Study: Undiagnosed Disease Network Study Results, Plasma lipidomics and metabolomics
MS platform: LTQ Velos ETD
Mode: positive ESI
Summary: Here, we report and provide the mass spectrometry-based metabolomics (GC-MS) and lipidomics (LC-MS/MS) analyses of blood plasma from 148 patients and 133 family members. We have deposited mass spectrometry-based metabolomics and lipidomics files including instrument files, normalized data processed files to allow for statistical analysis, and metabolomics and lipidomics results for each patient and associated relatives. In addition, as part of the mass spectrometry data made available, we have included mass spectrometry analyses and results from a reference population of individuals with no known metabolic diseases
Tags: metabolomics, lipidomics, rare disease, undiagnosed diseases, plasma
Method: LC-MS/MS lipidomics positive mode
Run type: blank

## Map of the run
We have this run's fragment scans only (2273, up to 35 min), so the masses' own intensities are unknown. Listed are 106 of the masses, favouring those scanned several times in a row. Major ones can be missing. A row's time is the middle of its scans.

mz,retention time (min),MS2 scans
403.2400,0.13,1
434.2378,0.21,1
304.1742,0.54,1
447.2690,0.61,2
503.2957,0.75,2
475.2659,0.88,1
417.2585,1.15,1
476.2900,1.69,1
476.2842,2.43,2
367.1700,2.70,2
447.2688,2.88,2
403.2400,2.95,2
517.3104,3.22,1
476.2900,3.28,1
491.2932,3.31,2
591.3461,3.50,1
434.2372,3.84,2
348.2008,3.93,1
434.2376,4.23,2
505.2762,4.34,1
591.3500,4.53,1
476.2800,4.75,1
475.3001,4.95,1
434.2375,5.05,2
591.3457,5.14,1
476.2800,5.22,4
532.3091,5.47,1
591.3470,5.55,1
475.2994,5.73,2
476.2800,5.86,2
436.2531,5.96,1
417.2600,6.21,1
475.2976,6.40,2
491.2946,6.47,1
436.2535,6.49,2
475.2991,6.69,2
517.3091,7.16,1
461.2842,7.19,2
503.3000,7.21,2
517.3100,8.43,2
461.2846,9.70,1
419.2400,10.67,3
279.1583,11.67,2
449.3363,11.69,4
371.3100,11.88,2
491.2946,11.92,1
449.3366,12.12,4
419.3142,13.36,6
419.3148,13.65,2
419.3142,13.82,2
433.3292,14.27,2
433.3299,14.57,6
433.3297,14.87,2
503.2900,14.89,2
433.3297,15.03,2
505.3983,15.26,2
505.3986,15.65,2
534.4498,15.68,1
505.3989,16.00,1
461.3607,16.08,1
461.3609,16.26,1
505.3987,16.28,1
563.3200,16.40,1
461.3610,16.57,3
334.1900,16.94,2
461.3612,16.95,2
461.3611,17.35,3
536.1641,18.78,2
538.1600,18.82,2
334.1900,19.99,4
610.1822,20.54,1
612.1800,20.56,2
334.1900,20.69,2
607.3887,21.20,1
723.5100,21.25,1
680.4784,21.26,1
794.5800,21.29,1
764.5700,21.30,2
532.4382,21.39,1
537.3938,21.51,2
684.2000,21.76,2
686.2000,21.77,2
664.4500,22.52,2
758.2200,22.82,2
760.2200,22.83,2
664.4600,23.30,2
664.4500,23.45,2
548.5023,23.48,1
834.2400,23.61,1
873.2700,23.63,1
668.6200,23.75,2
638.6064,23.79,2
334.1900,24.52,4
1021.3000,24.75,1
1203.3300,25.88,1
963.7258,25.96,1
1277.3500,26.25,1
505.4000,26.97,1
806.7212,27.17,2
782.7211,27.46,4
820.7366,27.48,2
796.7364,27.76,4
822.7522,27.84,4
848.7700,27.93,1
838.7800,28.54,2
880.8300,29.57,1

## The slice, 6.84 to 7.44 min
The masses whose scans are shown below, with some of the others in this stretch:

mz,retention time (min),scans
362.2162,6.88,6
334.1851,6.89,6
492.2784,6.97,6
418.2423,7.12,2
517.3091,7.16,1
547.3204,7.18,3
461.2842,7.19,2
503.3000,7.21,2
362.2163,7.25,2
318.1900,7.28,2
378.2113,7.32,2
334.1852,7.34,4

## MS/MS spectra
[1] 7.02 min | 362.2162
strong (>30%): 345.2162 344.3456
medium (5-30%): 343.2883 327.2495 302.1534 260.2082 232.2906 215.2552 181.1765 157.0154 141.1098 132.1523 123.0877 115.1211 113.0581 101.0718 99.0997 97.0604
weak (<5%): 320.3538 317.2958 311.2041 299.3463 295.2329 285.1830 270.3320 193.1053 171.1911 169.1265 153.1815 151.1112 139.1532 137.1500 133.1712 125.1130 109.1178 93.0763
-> Composition C17H32NO7+; not identified further. A better scan would help confirm this.

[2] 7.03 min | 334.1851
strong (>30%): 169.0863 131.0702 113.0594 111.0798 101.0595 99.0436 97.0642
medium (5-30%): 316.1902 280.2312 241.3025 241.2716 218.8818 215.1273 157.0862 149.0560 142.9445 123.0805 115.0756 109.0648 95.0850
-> Likely formula C15H24O7 ([M+NH4]+, ion C15H28NO7+). A better scan would help confirm this.
Assigned peaks: m/z 95.0850 C7H11+ | m/z 97.0642 C6H9O+ | m/z 99.0436 C5H7O2+ | m/z 101.0595 C5H9O2+ | m/z 109.0648 C7H9O+ | m/z 111.0798 C7H11O+ | m/z 113.0594 C6H9O2+ | m/z 115.0756 C6H11O2+ | m/z 123.0805 C8H11O+ | m/z 131.0702 C6H11O3+ | m/z 157.0862 C8H13O3+ | m/z 169.0863 C9H13O3+ | m/z 215.1273 C11H19O4+

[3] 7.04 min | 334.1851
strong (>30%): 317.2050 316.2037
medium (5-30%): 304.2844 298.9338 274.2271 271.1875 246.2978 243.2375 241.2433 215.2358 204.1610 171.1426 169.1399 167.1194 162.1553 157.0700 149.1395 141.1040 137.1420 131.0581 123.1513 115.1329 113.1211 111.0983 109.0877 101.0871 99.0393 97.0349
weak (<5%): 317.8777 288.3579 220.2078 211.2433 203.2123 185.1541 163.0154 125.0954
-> Composition C15H28NO7+; not identified further. A better scan would help confirm this. Much of the strong signal is not assigned to this ion.

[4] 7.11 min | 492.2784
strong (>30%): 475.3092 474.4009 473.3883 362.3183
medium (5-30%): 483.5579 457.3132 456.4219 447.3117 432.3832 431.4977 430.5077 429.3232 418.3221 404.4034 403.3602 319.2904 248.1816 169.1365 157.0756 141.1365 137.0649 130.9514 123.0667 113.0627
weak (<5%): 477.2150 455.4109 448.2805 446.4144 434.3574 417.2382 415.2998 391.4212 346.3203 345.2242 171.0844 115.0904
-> Composition C23H42NO10+; not identified further. A better scan would help confirm this. Much of the strong signal is not assigned to this ion.

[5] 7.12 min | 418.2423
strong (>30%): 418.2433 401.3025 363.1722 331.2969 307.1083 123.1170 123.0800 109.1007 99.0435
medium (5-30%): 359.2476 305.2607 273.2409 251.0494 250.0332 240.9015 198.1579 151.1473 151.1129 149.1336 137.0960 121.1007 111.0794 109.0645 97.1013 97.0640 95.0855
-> Small ions: 151.1473 C11H19+, 137.0960 C9H13O+, 123.1170 C9H15+, 123.0800 C8H11O+, 121.1007 C9H13+, 109.1007 C8H13+, 109.0645 C7H9O+, 97.1013 C7H13+, 95.0855 C7H11+. Formula: undetermined. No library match.

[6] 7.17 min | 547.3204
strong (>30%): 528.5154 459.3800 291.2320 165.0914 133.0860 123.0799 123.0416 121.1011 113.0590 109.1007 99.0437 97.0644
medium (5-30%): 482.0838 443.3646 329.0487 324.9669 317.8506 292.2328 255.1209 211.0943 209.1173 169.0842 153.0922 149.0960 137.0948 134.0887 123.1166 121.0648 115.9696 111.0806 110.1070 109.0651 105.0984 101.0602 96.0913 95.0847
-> Small ions: 149.0960 C10H13O+, 133.0860 C6H13O3+, 123.1166 C9H15+, 123.0799 C8H11O+, 121.1011 C9H13+, 121.0648 C8H9O+, 111.0806 C7H11O+, 109.1007 C8H13+, 109.0651 C7H9O+, 99.0437 C5H7O2+, 97.0644 C6H9O+, 95.0847 C7H11+. Formula: undetermined. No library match.

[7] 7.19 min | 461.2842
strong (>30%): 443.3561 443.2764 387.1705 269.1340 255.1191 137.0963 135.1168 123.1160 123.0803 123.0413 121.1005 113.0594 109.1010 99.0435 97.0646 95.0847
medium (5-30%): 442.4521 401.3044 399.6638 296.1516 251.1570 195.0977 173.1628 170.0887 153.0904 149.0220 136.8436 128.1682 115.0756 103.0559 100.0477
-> Small ions: 137.0963 C9H13O+, 135.1168 C10H15+, 123.1160 C9H15+, 123.0803 C8H11O+, 121.1005 C9H13+, 115.0756 C6H11O2+, 113.0594 C6H9O2+, 109.1010 C8H13+, 97.0646 C6H9O+, 95.0847 C7H11+. Formula: undetermined. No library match.

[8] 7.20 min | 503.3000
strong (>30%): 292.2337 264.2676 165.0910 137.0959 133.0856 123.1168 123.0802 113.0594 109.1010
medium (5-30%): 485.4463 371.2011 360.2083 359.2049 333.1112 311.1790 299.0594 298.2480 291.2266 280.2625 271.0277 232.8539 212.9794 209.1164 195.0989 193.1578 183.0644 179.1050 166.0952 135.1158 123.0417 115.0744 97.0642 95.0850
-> Ion formula probably C29H43O7+.
Assigned peaks: m/z 95.0850 C7H11+ | m/z 97.0642 C6H9O+ | m/z 109.1010 C8H13+ | m/z 113.0594 C6H9O2+ | m/z 115.0744 C6H11O2+ | m/z 123.0802 C8H11O+ | m/z 123.1168 C9H15+ | m/z 135.1158 C10H15+ | m/z 137.0959 C9H13O+ | m/z 165.0910 C10H13O2+ | m/z 183.0644 C9H11O4+ | m/z 193.1578 C13H21O+ | m/z 209.1164 C12H17O3+ | m/z 359.2049 C18H31O7+ | m/z 371.2011 C26H27O2+

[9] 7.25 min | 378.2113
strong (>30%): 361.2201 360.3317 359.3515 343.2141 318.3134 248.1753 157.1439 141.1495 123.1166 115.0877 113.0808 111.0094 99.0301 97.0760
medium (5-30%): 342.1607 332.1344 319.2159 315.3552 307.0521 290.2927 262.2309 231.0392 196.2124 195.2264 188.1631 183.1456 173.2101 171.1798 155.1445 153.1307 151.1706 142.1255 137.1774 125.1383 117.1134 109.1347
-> Small ions: 157.1439 C7H17N4+, 123.1166 C9H15+, 117.1134 C4H13N4+, 97.0760 C5H9N2+. Formula: undetermined. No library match.

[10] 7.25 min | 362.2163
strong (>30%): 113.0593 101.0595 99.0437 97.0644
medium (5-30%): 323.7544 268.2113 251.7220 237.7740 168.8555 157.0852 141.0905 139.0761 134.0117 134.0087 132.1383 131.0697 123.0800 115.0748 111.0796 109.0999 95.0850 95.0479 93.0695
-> Likely formula C17H28O7 ([M+NH4]+, ion C17H32NO7+).
Assigned peaks: m/z 93.0695 C7H9+ | m/z 95.0850 C7H11+ | m/z 97.0644 C6H9O+ | m/z 99.0437 C5H7O2+ | m/z 101.0595 C5H9O2+ | m/z 111.0796 C7H11O+ | m/z 113.0593 C6H9O2+ | m/z 115.0748 C6H11O2+ | m/z 123.0800 C8H11O+ | m/z 131.0697 C6H11O3+ | m/z 141.0905 C8H13O2+ | m/z 157.0852 C8H13O3+

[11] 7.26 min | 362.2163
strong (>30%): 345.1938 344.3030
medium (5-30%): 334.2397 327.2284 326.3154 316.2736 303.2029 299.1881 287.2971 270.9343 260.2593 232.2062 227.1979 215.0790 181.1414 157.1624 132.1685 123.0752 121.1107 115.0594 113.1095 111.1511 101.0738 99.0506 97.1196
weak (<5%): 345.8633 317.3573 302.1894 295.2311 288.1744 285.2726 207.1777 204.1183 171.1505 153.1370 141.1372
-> Composition C17H32NO7+; not identified further. A better scan would help confirm this.

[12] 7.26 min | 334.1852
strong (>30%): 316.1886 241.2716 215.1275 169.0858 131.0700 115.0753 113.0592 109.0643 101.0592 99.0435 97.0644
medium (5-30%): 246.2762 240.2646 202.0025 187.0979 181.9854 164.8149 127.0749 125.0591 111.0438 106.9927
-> Likely formula C15H24O7 ([M+NH4]+, ion C15H28NO7+). A better scan would help confirm this.
Assigned peaks: m/z 97.0644 C6H9O+ | m/z 99.0435 C5H7O2+ | m/z 101.0592 C5H9O2+ | m/z 109.0643 C7H9O+ | m/z 111.0438 C6H7O2+ | m/z 113.0592 C6H9O2+ | m/z 115.0753 C6H11O2+ | m/z 125.0591 C7H9O2+ | m/z 127.0749 C7H11O2+ | m/z 131.0700 C6H11O3+ | m/z 169.0858 C9H13O3+ | m/z 187.0979 C12H13NO+• | m/z 215.1275 C11H19O4+

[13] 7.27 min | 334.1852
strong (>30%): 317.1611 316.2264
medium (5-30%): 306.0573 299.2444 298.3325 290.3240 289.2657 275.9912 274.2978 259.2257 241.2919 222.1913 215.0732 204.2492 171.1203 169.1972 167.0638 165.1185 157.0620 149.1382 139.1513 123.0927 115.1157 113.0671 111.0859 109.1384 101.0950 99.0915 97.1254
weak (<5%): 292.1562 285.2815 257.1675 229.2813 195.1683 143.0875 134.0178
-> Composition C15H28NO7+; not identified further. A better scan would help confirm this.

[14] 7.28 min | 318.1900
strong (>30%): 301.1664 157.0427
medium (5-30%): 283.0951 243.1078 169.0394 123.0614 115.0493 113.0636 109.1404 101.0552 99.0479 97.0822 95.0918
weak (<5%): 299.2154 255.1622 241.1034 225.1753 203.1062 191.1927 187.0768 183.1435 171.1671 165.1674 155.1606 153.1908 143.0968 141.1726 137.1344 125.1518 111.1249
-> Composition C15H28NO6+; not identified further. A better scan would help confirm this.

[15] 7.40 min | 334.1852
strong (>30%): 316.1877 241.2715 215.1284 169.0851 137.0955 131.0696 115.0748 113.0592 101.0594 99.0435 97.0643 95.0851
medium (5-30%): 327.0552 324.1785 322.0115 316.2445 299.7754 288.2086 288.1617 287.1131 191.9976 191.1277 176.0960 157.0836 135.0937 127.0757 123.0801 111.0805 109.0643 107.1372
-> Likely formula C15H24O7 ([M+NH4]+, ion C15H28NO7+). A better scan would help confirm this.
Assigned peaks: m/z 95.0851 C7H11+ | m/z 97.0643 C6H9O+ | m/z 99.0435 C5H7O2+ | m/z 101.0594 C5H9O2+ | m/z 109.0643 C7H9O+ | m/z 111.0805 C7H11O+ | m/z 113.0592 C6H9O2+ | m/z 115.0748 C6H11O2+ | m/z 123.0801 C8H11O+ | m/z 127.0757 C7H11O2+ | m/z 131.0696 C6H11O3+ | m/z 137.0955 C9H13O+ | m/z 169.0851 C9H13O3+ | m/z 191.1277 C9H19O4+

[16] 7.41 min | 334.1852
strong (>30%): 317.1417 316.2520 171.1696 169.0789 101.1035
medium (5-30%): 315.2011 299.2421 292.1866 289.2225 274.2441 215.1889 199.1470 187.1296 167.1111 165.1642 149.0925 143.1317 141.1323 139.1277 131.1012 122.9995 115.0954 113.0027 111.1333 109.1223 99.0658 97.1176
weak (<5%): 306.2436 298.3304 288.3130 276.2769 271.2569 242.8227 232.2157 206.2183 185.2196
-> Composition C15H28NO7+; not identified further. A better scan would help confirm this.

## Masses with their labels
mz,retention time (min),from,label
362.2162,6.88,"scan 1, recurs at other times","probably C17H32NO7+ (perhaps background, or a peak's tail)"
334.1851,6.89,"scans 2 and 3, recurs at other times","probably C15H24O7 [M+NH4]+ (perhaps background, or a peak's tail)"
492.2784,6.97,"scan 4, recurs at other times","probably C23H42NO10+ (the spectrum may be mixed) (perhaps background, or a peak's tail)"
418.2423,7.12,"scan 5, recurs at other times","not assigned (perhaps background, or a peak's tail)"
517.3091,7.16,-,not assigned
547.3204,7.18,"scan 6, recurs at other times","not assigned (perhaps background, or a peak's tail)"
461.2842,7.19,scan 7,not assigned
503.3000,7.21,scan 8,tentatively C29H43O7+
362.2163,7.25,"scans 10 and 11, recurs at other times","probably C17H28O7 [M+NH4]+ (perhaps background, or a peak's tail)"
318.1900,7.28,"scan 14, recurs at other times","probably C15H28NO6+ (perhaps background, or a peak's tail)"
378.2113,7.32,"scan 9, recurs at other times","not assigned (perhaps background, or a peak's tail)"
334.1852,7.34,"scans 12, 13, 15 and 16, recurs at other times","probably C15H24O7 [M+NH4]+ (perhaps background, or a peak's tail)"